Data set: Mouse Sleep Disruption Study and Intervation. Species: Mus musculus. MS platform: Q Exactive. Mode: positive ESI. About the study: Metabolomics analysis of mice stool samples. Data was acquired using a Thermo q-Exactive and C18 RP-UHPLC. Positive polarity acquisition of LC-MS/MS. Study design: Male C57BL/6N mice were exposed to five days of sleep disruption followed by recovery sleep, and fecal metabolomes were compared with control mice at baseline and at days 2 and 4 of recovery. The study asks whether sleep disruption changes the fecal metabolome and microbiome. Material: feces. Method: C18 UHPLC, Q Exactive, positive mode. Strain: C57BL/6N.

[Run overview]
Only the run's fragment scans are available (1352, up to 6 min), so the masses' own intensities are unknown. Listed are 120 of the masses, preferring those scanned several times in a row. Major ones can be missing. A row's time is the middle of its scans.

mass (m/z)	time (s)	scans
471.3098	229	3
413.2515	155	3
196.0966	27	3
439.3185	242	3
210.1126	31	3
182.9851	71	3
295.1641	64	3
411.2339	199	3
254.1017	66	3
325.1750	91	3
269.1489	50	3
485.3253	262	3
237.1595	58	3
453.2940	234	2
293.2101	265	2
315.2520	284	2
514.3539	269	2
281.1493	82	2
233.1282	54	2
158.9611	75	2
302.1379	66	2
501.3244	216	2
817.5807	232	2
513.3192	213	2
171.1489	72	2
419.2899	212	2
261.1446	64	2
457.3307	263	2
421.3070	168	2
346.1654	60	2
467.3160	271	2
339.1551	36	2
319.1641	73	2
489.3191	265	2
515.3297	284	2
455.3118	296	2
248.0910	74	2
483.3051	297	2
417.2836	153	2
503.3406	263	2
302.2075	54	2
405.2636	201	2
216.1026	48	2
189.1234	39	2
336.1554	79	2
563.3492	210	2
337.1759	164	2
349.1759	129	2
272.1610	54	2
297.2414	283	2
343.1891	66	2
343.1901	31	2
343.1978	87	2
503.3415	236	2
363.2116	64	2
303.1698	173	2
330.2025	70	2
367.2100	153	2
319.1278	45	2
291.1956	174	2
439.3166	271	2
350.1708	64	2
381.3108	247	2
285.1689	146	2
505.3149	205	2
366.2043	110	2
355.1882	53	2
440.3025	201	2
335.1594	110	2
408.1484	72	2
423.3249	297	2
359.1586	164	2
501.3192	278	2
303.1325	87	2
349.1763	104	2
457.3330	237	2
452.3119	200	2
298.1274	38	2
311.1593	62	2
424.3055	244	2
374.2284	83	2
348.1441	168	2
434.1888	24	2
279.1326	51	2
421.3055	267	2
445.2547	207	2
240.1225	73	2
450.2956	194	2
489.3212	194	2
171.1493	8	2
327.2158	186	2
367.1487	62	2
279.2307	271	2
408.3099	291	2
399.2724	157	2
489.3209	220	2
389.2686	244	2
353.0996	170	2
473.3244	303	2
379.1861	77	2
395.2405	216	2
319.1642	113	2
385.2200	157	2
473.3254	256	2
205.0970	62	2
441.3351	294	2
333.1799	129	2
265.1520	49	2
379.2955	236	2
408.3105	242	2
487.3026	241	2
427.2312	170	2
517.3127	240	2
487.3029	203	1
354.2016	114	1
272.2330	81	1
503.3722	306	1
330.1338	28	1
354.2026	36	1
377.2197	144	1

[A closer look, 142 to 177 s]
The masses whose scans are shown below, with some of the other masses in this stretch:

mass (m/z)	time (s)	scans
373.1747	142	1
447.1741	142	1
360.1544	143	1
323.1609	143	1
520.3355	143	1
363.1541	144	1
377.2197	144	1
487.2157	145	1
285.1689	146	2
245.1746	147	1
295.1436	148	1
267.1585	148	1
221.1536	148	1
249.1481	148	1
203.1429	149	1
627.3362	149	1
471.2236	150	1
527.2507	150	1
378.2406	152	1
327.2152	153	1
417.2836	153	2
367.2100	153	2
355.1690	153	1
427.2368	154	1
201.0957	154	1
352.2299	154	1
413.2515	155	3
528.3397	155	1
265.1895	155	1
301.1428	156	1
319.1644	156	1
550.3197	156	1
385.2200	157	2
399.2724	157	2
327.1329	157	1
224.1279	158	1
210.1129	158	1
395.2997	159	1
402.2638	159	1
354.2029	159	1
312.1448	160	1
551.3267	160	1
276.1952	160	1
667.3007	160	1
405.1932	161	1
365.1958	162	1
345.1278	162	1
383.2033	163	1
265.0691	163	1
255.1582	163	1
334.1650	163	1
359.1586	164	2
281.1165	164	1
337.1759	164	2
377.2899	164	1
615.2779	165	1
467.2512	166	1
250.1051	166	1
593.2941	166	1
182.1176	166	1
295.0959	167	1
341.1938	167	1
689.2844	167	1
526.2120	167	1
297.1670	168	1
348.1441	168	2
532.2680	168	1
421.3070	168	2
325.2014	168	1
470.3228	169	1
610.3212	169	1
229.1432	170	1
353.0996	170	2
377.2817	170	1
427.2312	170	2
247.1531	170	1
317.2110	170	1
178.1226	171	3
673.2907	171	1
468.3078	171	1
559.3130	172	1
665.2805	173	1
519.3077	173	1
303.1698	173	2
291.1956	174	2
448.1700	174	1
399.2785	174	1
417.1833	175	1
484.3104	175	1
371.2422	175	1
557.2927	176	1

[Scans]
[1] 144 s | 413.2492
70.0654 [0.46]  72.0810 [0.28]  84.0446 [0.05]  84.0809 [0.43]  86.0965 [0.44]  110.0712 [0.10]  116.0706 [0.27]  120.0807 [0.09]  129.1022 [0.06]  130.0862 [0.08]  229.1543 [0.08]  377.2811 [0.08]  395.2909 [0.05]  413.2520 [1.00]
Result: Fragments with one fitting formula: 116.0706 C5H10NO2+, 86.0965 C5H12N+, 84.0809 C5H10N+, 84.0446 C4H6NO+, 72.0810 C4H10N+, 70.0654 C4H8N+. Commonly read as 86.0965 (leucine or isoleucine immonium), 84.0809 (lysine or pipecolate immonium), 70.0654 (proline immonium), though other structures fit. Formula: undetermined. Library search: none.

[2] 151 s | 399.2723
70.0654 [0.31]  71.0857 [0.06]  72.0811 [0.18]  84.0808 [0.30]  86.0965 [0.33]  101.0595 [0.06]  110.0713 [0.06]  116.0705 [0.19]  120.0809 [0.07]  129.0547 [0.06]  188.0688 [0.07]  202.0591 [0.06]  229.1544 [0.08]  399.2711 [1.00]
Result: Fragments with one fitting formula: 116.0705 C5H10NO2+, 86.0965 C5H12N+, 84.0808 C5H10N+, 72.0811 C4H10N+, 71.0857 C5H11+, 70.0654 C4H8N+. Commonly read as 86.0965 (leucine or isoleucine immonium), 84.0808 (lysine or pipecolate immonium), 70.0654 (proline immonium), though other structures fit. Formula: undetermined. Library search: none.

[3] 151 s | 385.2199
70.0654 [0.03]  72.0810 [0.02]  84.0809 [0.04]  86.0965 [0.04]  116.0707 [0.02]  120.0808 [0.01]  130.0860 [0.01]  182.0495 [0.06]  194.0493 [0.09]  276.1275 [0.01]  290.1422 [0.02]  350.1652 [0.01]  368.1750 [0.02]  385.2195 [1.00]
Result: Fragments with one fitting formula: 116.0707 C5H10NO2+, 86.0965 C5H12N+, 84.0809 C5H10N+, 72.0810 C4H10N+, 70.0654 C4H8N+. Commonly read as 86.0965 (leucine or isoleucine immonium), 84.0809 (lysine or pipecolate immonium), 70.0654 (proline immonium), though other structures fit. Formula: undetermined. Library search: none.

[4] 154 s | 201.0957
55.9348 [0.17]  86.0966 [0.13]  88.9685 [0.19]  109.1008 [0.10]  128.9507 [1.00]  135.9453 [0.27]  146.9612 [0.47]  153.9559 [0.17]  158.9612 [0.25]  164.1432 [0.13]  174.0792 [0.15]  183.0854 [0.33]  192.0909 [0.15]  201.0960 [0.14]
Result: Losses from the precursor: H2O to 183.0854. Fragments with one fitting formula: 109.1008 C8H13+. Formula: undetermined. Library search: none.

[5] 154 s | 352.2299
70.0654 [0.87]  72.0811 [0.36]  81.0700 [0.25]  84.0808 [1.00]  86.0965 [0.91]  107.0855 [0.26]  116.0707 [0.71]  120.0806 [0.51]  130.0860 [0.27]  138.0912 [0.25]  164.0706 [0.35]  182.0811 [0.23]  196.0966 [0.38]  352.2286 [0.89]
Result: Fragments with one fitting formula: 116.0707 C5H10NO2+, 107.0855 C8H11+, 86.0965 C5H12N+, 84.0808 C5H10N+, 81.0700 C6H9+, 72.0811 C4H10N+, 70.0654 C4H8N+. Commonly read as 86.0965 (leucine or isoleucine immonium), 84.0808 (lysine or pipecolate immonium), 70.0654 (proline immonium), though other structures fit. Tentative formulas, best first: C20H34NO2S+ 0.28; C16H34NO7+ 0.09. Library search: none.

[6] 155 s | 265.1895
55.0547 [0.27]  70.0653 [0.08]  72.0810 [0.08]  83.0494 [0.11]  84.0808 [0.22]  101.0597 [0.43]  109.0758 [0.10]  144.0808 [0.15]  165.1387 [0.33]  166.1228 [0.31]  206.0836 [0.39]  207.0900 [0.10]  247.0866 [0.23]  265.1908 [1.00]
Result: Ion formula probably C15H25N2O2+.
Peak formulas, by exact mass: 265.1908: C15H25N2O2+ precursor; 166.1228: C10H16NO+ (C5H9NO lost); 165.1387: C10H17N2+; 144.0808: C10H10N+; 109.0758: C6H9N2+; 101.0597: C5H9O2+; 84.0808: C5H10N+; 83.0494: C5H7O+; 72.0810: C4H10N+; 70.0653: C4H8N+; 55.0547: C4H7+

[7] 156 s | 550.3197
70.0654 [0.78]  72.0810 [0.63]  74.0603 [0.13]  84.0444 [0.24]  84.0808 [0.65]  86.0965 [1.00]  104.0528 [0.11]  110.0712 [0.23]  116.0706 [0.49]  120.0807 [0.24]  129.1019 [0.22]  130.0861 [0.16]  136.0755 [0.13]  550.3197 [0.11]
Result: Fragments with one fitting formula: 116.0706 C5H10NO2+, 86.0965 C5H12N+, 84.0808 C5H10N+, 84.0444 C4H6NO+, 74.0603 C3H8NO+, 72.0810 C4H10N+, 70.0654 C4H8N+. Commonly read as 86.0965 (leucine or isoleucine immonium), 84.0808 (lysine or pipecolate immonium), 84.0444 (glutamate or glutamine fragment), though other structures fit. Formula: undetermined. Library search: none.

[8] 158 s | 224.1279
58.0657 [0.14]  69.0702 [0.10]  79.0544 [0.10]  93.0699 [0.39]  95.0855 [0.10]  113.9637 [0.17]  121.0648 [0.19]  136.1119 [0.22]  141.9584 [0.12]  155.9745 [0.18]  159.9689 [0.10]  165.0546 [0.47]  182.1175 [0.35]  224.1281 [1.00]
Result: Composition C12H18NO3+; not identified further.
Peak formulas, by exact mass: 224.1281: C12H18NO3+ precursor; 182.1175: C10H16NO2+ (C2H2O lost); 165.0546: C9H9O3+ (C3H9N lost); 136.1119: C9H14N+ (C3H4O3 lost); 121.0648: C8H9O+; 95.0855: C7H11+; 93.0699: C7H9+; 79.0544: C6H7+; 69.0702: C5H9+; 58.0657: C3H8N+

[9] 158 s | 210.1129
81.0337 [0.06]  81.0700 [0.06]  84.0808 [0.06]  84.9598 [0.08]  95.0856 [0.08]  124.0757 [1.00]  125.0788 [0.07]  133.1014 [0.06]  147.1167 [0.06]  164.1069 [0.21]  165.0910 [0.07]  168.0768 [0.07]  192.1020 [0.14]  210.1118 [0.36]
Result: Likely formula C11H15NO3 ([M+H]+, ion C11H16NO3+).
Peak formulas, by exact mass: 210.1118: C11H16NO3+ precursor; 192.1020: C11H14NO2+ (H2O lost); 165.0910: C10H13O2+ (CH3NO lost); 164.1069: C10H14NO+ (CH2O2 lost); 133.1014: C10H13+ (CH3NO3 lost); 124.0757: C7H10NO+ (C4H6O2 lost); 95.0856: C7H11+; 84.0808: C5H10N+; 81.0700: C6H9+; 81.0337: C5H5O+

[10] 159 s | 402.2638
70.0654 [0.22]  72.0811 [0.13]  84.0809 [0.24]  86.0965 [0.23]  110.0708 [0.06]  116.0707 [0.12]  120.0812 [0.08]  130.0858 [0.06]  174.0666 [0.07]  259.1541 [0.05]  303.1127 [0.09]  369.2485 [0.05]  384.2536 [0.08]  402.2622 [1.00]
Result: Losses from the precursor: H2O to 384.2536. Fragments with one fitting formula: 116.0707 C5H10NO2+, 86.0965 C5H12N+, 84.0809 C5H10N+, 72.0811 C4H10N+, 70.0654 C4H8N+. Commonly read as 86.0965 (leucine or isoleucine immonium), 84.0809 (lysine or pipecolate immonium), 70.0654 (proline immonium), though other structures fit. Formula: undetermined. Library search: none.

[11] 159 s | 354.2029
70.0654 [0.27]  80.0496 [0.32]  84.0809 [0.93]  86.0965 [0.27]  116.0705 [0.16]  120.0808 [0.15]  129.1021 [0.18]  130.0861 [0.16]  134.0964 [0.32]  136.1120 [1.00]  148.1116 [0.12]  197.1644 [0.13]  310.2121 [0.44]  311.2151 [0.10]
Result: Losses from the precursor: CO2 to 310.2121. Fragments with one fitting formula: 148.1116 C10H14N+, 136.1120 C9H14N+, 134.0964 C9H12N+, 116.0705 C5H10NO2+, 86.0965 C5H12N+, 84.0809 C5H10N+, 80.0496 C5H6N+, 70.0654 C4H8N+. Commonly read as 86.0965 (leucine or isoleucine immonium), 84.0809 (lysine or pipecolate immonium), 70.0654 (proline immonium), though other structures fit. Tentative formulas, best first: C17H28N3O5+ 0.14. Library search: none.

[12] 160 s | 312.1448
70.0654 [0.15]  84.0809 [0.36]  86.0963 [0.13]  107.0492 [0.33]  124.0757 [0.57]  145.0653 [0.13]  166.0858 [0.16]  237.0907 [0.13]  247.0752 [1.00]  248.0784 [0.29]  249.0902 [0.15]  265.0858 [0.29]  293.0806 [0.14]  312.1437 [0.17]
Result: Reads as metal adduct ion.

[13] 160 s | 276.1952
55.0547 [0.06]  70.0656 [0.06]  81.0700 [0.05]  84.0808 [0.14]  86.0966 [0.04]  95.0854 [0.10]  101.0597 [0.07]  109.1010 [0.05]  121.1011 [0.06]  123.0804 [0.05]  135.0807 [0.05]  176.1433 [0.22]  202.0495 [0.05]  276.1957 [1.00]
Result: Ion formula probably C17H26NO2+.
Peak formulas, by exact mass: 276.1957: C17H26NO2+ precursor; 176.1433: C12H18N+; 135.0807: C9H11O+; 123.0804: C8H11O+; 121.1011: C9H13+; 109.1010: C8H13+; 101.0597: C5H9O2+; 95.0854: C7H11+; 86.0966: C5H12N+; 84.0808: C5H10N+; 81.0700: C6H9+; 70.0656: C4H8N+; 55.0547: C4H7+

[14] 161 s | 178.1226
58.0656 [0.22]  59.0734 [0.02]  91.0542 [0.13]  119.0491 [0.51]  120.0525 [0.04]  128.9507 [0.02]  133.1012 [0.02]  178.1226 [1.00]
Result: Composition C11H16NO+; not identified further. Likely class: Benzene and substituted derivatives.
Peak formulas, by exact mass: 178.1226: C11H16NO+ precursor; 133.1012: C10H13+ (CH3NO lost); 119.0491: C8H7O+ (C3H9N lost); 91.0542: C7H7+ (C4H9NO lost); 58.0656: C3H8N+
Candidates for C11H16NO [M]+, with the chance of each: (3-formylphenyl)methyl-trimethylazanium, C[N+](C)(C)Cc1cccc(C=O)c1 (34%); (2-formylphenyl)methyl-trimethylazanium, C[N+](C)(C)Cc1ccccc1C=O (27%); trimethyl(phenacyl)azanium, C[N+](C)(C)CC(=O)c1ccccc1 (16%); (4-formylphenyl)methyl-trimethylazanium, C[N+](C)(C)Cc1ccc(C=O)cc1 (4%); other (19%)

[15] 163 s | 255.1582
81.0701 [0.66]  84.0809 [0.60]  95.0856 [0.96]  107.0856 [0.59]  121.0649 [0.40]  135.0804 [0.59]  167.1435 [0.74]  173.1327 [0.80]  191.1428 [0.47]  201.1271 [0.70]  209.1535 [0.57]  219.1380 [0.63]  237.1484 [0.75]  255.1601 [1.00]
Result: Losses from the precursor: H2O to 237.1484, 2 H2O to 219.1380, CH2O2 to 209.1535, 3 H2O to 201.1271. Fragments with one fitting formula: 167.1435 C11H19O+, 107.0856 C8H11+, 95.0856 C7H11+, 84.0809 C5H10N+, 81.0701 C6H9+. Commonly read as 84.0809 (lysine or pipecolate immonium), though other structures fit. Formula: undetermined. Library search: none.

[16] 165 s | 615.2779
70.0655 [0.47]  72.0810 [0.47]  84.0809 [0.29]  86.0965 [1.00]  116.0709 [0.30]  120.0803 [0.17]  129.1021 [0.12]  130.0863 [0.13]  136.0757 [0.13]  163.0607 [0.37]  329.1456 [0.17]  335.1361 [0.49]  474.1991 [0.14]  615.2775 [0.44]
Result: Fragments with one fitting formula: 116.0709 C5H10NO2+, 86.0965 C5H12N+, 84.0809 C5H10N+, 72.0810 C4H10N+, 70.0655 C4H8N+. Commonly read as 86.0965 (leucine or isoleucine immonium), 84.0809 (lysine or pipecolate immonium), 70.0655 (proline immonium), though other structures fit. Formula: undetermined. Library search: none.

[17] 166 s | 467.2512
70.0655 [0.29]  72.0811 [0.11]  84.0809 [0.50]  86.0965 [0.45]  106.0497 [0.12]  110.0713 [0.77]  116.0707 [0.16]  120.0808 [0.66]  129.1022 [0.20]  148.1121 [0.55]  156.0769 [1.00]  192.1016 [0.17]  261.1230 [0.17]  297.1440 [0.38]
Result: Fragments with one fitting formula: 148.1121 C10H14N+, 116.0707 C5H10NO2+, 106.0497 C3H8NO3+, 86.0965 C5H12N+, 84.0809 C5H10N+, 72.0811 C4H10N+, 70.0655 C4H8N+. Commonly read as 84.0809 (lysine or pipecolate immonium), 70.0655 (proline immonium), though other structures fit. Formula: undetermined. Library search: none.

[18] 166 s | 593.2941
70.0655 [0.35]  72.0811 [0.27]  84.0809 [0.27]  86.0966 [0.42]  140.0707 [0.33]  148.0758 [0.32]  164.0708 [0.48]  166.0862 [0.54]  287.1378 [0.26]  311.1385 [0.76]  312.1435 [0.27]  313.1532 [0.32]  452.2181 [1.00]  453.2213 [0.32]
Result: Likely formula C32H40N4O7 ([M+H]+, ion C32H41N4O7+). Likely class: Tetrapyrroles and derivatives.
Peak formulas, by exact mass: 452.2181: C25H30N3O5+; 313.1532: C18H21N2O3+; 311.1385: C18H19N2O3+; 287.1378: C16H19N2O3+; 166.0862: C9H12NO2+; 164.0708: C9H10NO2+; 148.0758: C9H10NO+; 140.0707: C7H10NO2+; 86.0966: C5H12N+; 84.0809: C5H10N+; 72.0811: C4H10N+; 70.0655: C4H8N+

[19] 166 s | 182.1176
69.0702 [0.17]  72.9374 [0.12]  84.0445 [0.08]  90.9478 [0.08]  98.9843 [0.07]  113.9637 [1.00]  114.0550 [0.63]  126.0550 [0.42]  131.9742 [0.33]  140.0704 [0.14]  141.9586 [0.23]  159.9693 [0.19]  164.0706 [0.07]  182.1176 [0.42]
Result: Ion formula probably C10H16NO2+. This scan alone may not settle the call. Some main peaks are unassigned, so the spectrum may be mixed.

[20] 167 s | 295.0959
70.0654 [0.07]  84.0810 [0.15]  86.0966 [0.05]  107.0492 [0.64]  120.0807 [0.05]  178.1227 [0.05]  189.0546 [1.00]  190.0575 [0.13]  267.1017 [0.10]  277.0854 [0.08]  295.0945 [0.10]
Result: Losses from the precursor: CO to 267.1017. Fragments with one fitting formula: 86.0966 C5H12N+, 84.0810 C5H10N+, 70.0654 C4H8N+. Formula: undetermined. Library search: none.

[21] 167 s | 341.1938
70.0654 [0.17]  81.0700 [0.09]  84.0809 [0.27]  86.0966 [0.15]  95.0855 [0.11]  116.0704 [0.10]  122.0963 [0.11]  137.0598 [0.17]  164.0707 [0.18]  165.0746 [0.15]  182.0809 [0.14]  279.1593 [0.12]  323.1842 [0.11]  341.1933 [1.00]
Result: Losses from the precursor: H2O to 323.1842. Fragments with one fitting formula: 122.0963 C8H12N+, 116.0704 C5H10NO2+, 95.0855 C7H11+, 86.0966 C5H12N+, 84.0809 C5H10N+, 81.0700 C6H9+, 70.0654 C4H8N+. Commonly read as 86.0966 (leucine or isoleucine immonium), 84.0809 (lysine or pipecolate immonium), 70.0654 (proline immonium), though other structures fit. Formula: undetermined. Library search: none.

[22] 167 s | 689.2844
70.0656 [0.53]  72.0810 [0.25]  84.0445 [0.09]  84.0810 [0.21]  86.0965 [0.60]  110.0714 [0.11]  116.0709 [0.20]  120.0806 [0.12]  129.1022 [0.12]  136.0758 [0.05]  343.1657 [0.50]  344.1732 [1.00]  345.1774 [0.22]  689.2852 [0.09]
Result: Fragments with one fitting formula: 116.0709 C5H10NO2+, 86.0965 C5H12N+, 84.0810 C5H10N+, 84.0445 C4H6NO+, 72.0810 C4H10N+, 70.0656 C4H8N+. Commonly read as 86.0965 (leucine or isoleucine immonium), 84.0810 (lysine or pipecolate immonium), 70.0656 (proline immonium), though other structures fit. Formula: undetermined. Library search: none.

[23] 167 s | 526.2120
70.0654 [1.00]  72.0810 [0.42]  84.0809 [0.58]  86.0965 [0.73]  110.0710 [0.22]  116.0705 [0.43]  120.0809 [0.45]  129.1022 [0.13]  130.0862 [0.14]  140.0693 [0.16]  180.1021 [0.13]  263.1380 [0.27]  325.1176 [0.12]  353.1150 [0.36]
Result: Fragments with one fitting formula: 116.0705 C5H10NO2+, 86.0965 C5H12N+, 84.0809 C5H10N+, 72.0810 C4H10N+, 70.0654 C4H8N+. Commonly read as 86.0965 (leucine or isoleucine immonium), 84.0809 (lysine or pipecolate immonium), 70.0654 (proline immonium), though other structures fit. Formula: undetermined. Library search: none.

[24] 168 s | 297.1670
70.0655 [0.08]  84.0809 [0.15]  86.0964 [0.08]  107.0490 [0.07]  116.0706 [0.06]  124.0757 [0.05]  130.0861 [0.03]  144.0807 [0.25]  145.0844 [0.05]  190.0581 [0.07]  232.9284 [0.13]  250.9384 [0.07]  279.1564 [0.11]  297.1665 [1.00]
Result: Losses from the precursor: H2O to 279.1564. Fragments with one fitting formula: 144.0807 C10H10N+, 116.0706 C5H10NO2+, 86.0964 C5H12N+, 84.0809 C5H10N+, 70.0655 C4H8N+. Commonly read as 86.0964 (leucine or isoleucine immonium), 84.0809 (lysine or pipecolate immonium), 70.0655 (proline immonium), though other structures fit. Formula: undetermined. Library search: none.

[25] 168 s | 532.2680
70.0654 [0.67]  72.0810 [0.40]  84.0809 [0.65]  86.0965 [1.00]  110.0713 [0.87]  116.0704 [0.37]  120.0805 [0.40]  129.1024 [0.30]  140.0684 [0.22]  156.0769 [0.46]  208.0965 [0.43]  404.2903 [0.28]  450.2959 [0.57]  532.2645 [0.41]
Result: Fragments with one fitting formula: 116.0704 C5H10NO2+, 86.0965 C5H12N+, 84.0809 C5H10N+, 72.0810 C4H10N+, 70.0654 C4H8N+. Commonly read as 86.0965 (leucine or isoleucine immonium), 84.0809 (lysine or pipecolate immonium), 70.0654 (proline immonium), though other structures fit. Tentative formulas, best first: C24H42N3O8S+ 0.45. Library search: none.

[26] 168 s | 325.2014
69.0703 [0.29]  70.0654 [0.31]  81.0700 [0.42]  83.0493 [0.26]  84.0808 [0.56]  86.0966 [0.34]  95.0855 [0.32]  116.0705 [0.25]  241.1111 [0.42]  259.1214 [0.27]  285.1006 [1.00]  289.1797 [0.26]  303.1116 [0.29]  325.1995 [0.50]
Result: Losses from the precursor: 2 H2O to 289.1797. Fragments with one fitting formula: 116.0705 C5H10NO2+, 95.0855 C7H11+, 86.0966 C5H12N+, 84.0808 C5H10N+, 81.0700 C6H9+, 70.0654 C4H8N+, 69.0703 C5H9+. Commonly read as 86.0966 (leucine or isoleucine immonium), 84.0808 (lysine or pipecolate immonium), 70.0654 (proline immonium), though other structures fit. Formula: undetermined. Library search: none.

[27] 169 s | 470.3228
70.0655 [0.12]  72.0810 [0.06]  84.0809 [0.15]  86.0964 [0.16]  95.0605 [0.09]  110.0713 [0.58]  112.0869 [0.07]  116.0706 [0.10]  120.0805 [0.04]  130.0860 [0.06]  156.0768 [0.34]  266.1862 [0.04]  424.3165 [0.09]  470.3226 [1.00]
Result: Losses from the precursor: CH2O2 to 424.3165. Fragments with one fitting formula: 116.0706 C5H10NO2+, 95.0605 C5H7N2+, 86.0964 C5H12N+, 84.0809 C5H10N+, 72.0810 C4H10N+, 70.0655 C4H8N+. Commonly read as 86.0964 (leucine or isoleucine immonium), 84.0809 (lysine or pipecolate immonium), 70.0655 (proline immonium), though other structures fit. Tentative formulas, best first: C24H44N3O6+ 0.30. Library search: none. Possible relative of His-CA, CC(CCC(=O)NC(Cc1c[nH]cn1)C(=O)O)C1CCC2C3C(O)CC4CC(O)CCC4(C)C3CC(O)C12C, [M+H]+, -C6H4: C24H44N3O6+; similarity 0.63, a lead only.

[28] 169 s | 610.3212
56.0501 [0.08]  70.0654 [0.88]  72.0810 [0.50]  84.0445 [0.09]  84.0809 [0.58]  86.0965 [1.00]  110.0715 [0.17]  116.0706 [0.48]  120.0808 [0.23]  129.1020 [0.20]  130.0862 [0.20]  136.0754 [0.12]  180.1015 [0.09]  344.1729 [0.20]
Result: Ion formula probably C30H45N5NaO7+. Another ion of the same compound would help confirm this.
Peak formulas, by exact mass: 180.1015: C10H14NO2+; 136.0754: C8H10NO+; 129.1020: C6H13N2O+; 116.0706: C5H10NO2+; 110.0715: C5H8N3+; 86.0965: C5H12N+; 84.0809: C5H10N+; 84.0445: C4H6NO+; 72.0810: C4H10N+; 70.0654: C4H8N+; 56.0501: C3H6N+

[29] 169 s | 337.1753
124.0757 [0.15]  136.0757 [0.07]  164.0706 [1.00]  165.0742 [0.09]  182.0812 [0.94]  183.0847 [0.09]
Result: Likely formula C17H24N2O5 ([M+H]+, ion C17H25N2O5+). This scan alone may not settle the call.
Peak formulas, by exact mass: 182.0812: C9H12NO3+; 164.0706: C9H10NO2+; 136.0757: C8H10NO+; 124.0757: C7H10NO+

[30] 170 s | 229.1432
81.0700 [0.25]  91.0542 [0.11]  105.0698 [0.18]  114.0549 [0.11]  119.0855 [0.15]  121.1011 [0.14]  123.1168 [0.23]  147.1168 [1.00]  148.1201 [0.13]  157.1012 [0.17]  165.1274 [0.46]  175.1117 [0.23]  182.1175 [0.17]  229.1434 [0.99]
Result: Likely the lipid FA 12:2;O2 (C12H20O4, [M+H]+).
Peak formulas, by exact mass: 229.1434: C12H21O4+ precursor; 175.1117: C12H15O+ (3 H2O lost); 165.1274: C11H17O+ (CH2O2 + H2O lost); 157.1012: C12H13+; 147.1168: C11H15+; 123.1168: C9H15+; 121.1011: C9H13+; 119.0855: C9H11+; 105.0698: C8H9+; 91.0542: C7H7+; 81.0700: C6H9+

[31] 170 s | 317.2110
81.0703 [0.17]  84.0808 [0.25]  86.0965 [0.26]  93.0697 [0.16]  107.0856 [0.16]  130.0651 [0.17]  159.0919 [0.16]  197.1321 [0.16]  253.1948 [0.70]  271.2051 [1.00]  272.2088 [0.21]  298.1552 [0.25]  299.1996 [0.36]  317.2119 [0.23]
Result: Losses from the precursor: H2O to 299.1996, CH2O2 to 271.2051, CH2O2 + H2O to 253.1948. Fragments with one fitting formula: 107.0856 C8H11+, 93.0697 C7H9+, 86.0965 C5H12N+, 84.0808 C5H10N+, 81.0703 C6H9+. Commonly read as 86.0965 (leucine or isoleucine immonium), 84.0808 (lysine or pipecolate immonium), though other structures fit. Formula: undetermined. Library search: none.

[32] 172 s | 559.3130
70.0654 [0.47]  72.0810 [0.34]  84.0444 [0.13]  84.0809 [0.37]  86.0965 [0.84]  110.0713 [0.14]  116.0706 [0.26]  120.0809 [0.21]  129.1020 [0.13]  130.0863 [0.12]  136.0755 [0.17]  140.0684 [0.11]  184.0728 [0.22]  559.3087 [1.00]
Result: Fragments with one fitting formula: 116.0706 C5H10NO2+, 86.0965 C5H12N+, 84.0809 C5H10N+, 84.0444 C4H6NO+, 72.0810 C4H10N+, 70.0654 C4H8N+. Commonly read as 84.0809 (lysine or pipecolate immonium), 84.0444 (glutamate or glutamine fragment), 70.0654 (proline immonium), though other structures fit. Formula: undetermined. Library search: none.

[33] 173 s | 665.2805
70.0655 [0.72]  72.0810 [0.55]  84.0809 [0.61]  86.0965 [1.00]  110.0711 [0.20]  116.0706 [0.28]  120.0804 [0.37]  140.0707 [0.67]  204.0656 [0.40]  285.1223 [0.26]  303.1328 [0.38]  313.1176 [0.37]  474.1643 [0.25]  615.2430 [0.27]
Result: Ion formula probably C34H41N4O10+. This scan alone may not settle the call.
Peak formulas, by exact mass: 615.2430: C33H35N4O8+; 474.1643: C26H24N3O6+; 313.1176: C17H17N2O4+; 303.1328: C16H19N2O4+; 285.1223: C16H17N2O3+; 204.0656: C11H10NO3+; 140.0707: C7H10NO2+; 116.0706: C5H10NO2+; 110.0711: C5H8N3+; 86.0965: C5H12N+; 84.0809: C5H10N+; 72.0810: C4H10N+; 70.0655: C4H8N+

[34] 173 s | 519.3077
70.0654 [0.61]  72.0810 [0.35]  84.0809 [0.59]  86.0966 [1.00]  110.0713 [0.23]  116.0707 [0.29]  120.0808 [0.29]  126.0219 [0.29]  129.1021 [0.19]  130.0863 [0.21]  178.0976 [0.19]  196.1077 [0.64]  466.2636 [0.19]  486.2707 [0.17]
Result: Likely formula C25H43NO7S ([M+NH4]+, ion C25H47N2O7S+). Likely class: Steroids and steroid derivatives. This scan alone may not settle the call.
Peak formulas, by exact mass: 466.2636: C25H40NO5S+ (2 H2O + NH3 lost); 178.0976: C11H14O2+•; 129.1021: C6H13N2O+; 126.0219: C2H8NO3S+; 116.0707: C5H10NO2+; 86.0966: C5H12N+; 84.0809: C5H10N+; 72.0810: C4H10N+; 70.0654: C4H8N+
Candidates for C25H43NO7S [M+NH4]+, with the chance of each: CC(CC(=O)NCCS(=O)(=O)O)C1CCC2C3C(O)CC4CC(O)CCC4(C)C3CC(O)C12C (13%); CC(CC(=O)NCCS(=O)(=O)O)C1CCC2C3C(O)C(O)C4CC(O)CCC4(C)C3CCC12C (in silico) (10%); CC12CCC(O)CC1CC(O)C1C2CC(O)C2(C)C(CCCC(=O)NCCS(=O)(=O)O)CCC12 (3%); other (74%)

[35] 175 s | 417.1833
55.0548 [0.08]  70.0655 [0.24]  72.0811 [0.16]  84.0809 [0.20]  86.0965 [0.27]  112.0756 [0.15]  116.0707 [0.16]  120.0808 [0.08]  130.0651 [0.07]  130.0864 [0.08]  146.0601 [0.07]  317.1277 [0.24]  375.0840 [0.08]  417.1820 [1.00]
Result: Fragments with one fitting formula: 130.0651 C9H8N+, 116.0707 C5H10NO2+, 86.0965 C5H12N+, 84.0809 C5H10N+, 72.0811 C4H10N+, 70.0655 C4H8N+, 55.0548 C4H7+. Commonly read as 130.0651 (indole methylene), 86.0965 (leucine or isoleucine immonium), 84.0809 (lysine or pipecolate immonium), though other structures fit. Tentative formulas, best first: C22H29N2O4S+ 0.41. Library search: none.

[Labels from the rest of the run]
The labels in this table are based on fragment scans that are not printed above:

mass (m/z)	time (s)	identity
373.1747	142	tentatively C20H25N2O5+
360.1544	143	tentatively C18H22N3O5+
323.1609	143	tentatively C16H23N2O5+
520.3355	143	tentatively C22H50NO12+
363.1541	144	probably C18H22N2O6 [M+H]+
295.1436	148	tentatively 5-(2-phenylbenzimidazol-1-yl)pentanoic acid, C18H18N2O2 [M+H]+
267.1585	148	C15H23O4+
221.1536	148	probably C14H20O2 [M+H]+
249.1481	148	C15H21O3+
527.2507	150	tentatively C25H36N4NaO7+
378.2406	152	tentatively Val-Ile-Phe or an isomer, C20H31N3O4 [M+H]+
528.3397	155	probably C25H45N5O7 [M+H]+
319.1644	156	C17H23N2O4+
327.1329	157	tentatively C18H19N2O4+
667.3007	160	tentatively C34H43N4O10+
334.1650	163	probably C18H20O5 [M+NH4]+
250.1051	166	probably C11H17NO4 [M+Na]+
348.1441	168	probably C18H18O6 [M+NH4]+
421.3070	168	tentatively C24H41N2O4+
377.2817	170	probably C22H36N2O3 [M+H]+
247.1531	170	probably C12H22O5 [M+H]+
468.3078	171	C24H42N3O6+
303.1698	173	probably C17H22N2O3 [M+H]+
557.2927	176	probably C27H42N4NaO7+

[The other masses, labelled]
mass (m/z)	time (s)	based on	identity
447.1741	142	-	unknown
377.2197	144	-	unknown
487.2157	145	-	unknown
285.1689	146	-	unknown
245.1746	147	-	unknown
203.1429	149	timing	probably [M+H-H2O]+ of the molecule that gives 221.1536 (C14H20O2)
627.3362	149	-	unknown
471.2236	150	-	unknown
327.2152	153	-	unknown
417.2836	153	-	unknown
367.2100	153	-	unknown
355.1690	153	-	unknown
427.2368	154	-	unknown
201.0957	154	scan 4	unknown
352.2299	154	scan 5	unknown
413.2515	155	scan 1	unknown
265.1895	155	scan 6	tentatively C15H25N2O2+
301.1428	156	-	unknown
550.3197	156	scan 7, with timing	probably [M+Na]+ of the molecule that gives 528.3397 (C25H45N5O7)
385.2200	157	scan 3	unknown
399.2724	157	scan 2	unknown
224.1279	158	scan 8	C12H18NO3+
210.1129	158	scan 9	probably C11H15NO3 [M+H]+
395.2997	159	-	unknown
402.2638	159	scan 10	unknown
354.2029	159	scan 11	unknown
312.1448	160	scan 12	probably a metal adduct ion
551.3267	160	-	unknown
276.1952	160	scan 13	tentatively C17H26NO2+
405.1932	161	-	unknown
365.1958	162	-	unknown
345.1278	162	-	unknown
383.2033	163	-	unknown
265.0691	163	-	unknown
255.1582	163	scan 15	unknown
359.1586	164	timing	probably [M+Na]+ of the molecule that gives 337.1759 (C17H24N2O5)
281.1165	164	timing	probably [M+H-2H2O]+ of the molecule that gives 334.1650 (C18H20O5)
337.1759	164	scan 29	probably C17H24N2O5 [M+H]+
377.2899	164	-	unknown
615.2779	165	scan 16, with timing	probably [M+Na]+ of the molecule that gives 593.2941 (C32H40N4O7)
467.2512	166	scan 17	unknown
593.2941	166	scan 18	probably C32H40N4O7 [M+H]+
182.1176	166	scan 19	tentatively C10H16NO2+ (the spectrum may be mixed)
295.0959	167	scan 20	unknown
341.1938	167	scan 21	unknown
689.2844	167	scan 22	unknown
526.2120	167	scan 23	unknown
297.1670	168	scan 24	unknown
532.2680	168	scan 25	unknown
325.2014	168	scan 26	unknown
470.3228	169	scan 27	unknown
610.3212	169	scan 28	tentatively C30H45N5NaO7+
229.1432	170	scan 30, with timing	likely FA 12:2;O2, C12H20O4 [M+H]+, though it may just be [M+H-H2O]+ of the molecule that gives 247.1531 (C12H22O5)
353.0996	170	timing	probably [M+Na]+ of the molecule that gives 348.1441 (C18H18O6)
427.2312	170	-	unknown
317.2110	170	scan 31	unknown
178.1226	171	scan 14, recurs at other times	C11H16NO+ (perhaps background, or a peak's tail)
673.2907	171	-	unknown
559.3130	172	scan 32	unknown
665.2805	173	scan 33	tentatively C34H41N4O10+
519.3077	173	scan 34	probably C25H43NO7S [M+NH4]+
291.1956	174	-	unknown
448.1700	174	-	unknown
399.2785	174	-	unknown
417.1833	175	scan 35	unknown
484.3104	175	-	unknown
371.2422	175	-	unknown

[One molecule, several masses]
- At 148 s, 2 masses probably come from one molecule, C14H20O2: 221.1536 [M+H]+ and 203.1429 [M+H-H2O]+.
- At 155 s, 2 masses probably come from one molecule, C25H45N5O7: 528.3397 [M+H]+ and 550.3197 [M+Na]+.
- At 163 s, 2 masses probably come from one molecule, C18H20O5: 334.1650 [M+NH4]+ and 281.1165 [M+H-2H2O]+.
- At 164 s, 2 masses probably come from one molecule, C17H24N2O5: 337.1759 [M+H]+ and 359.1586 [M+Na]+.
- At 166 s, 2 masses probably come from one molecule, C32H40N4O7: 593.2941 [M+H]+ and 615.2779 [M+Na]+.
- At 168 s, 2 masses probably come from one molecule, C18H18O6: 348.1441 [M+NH4]+ and 353.0996 [M+Na]+.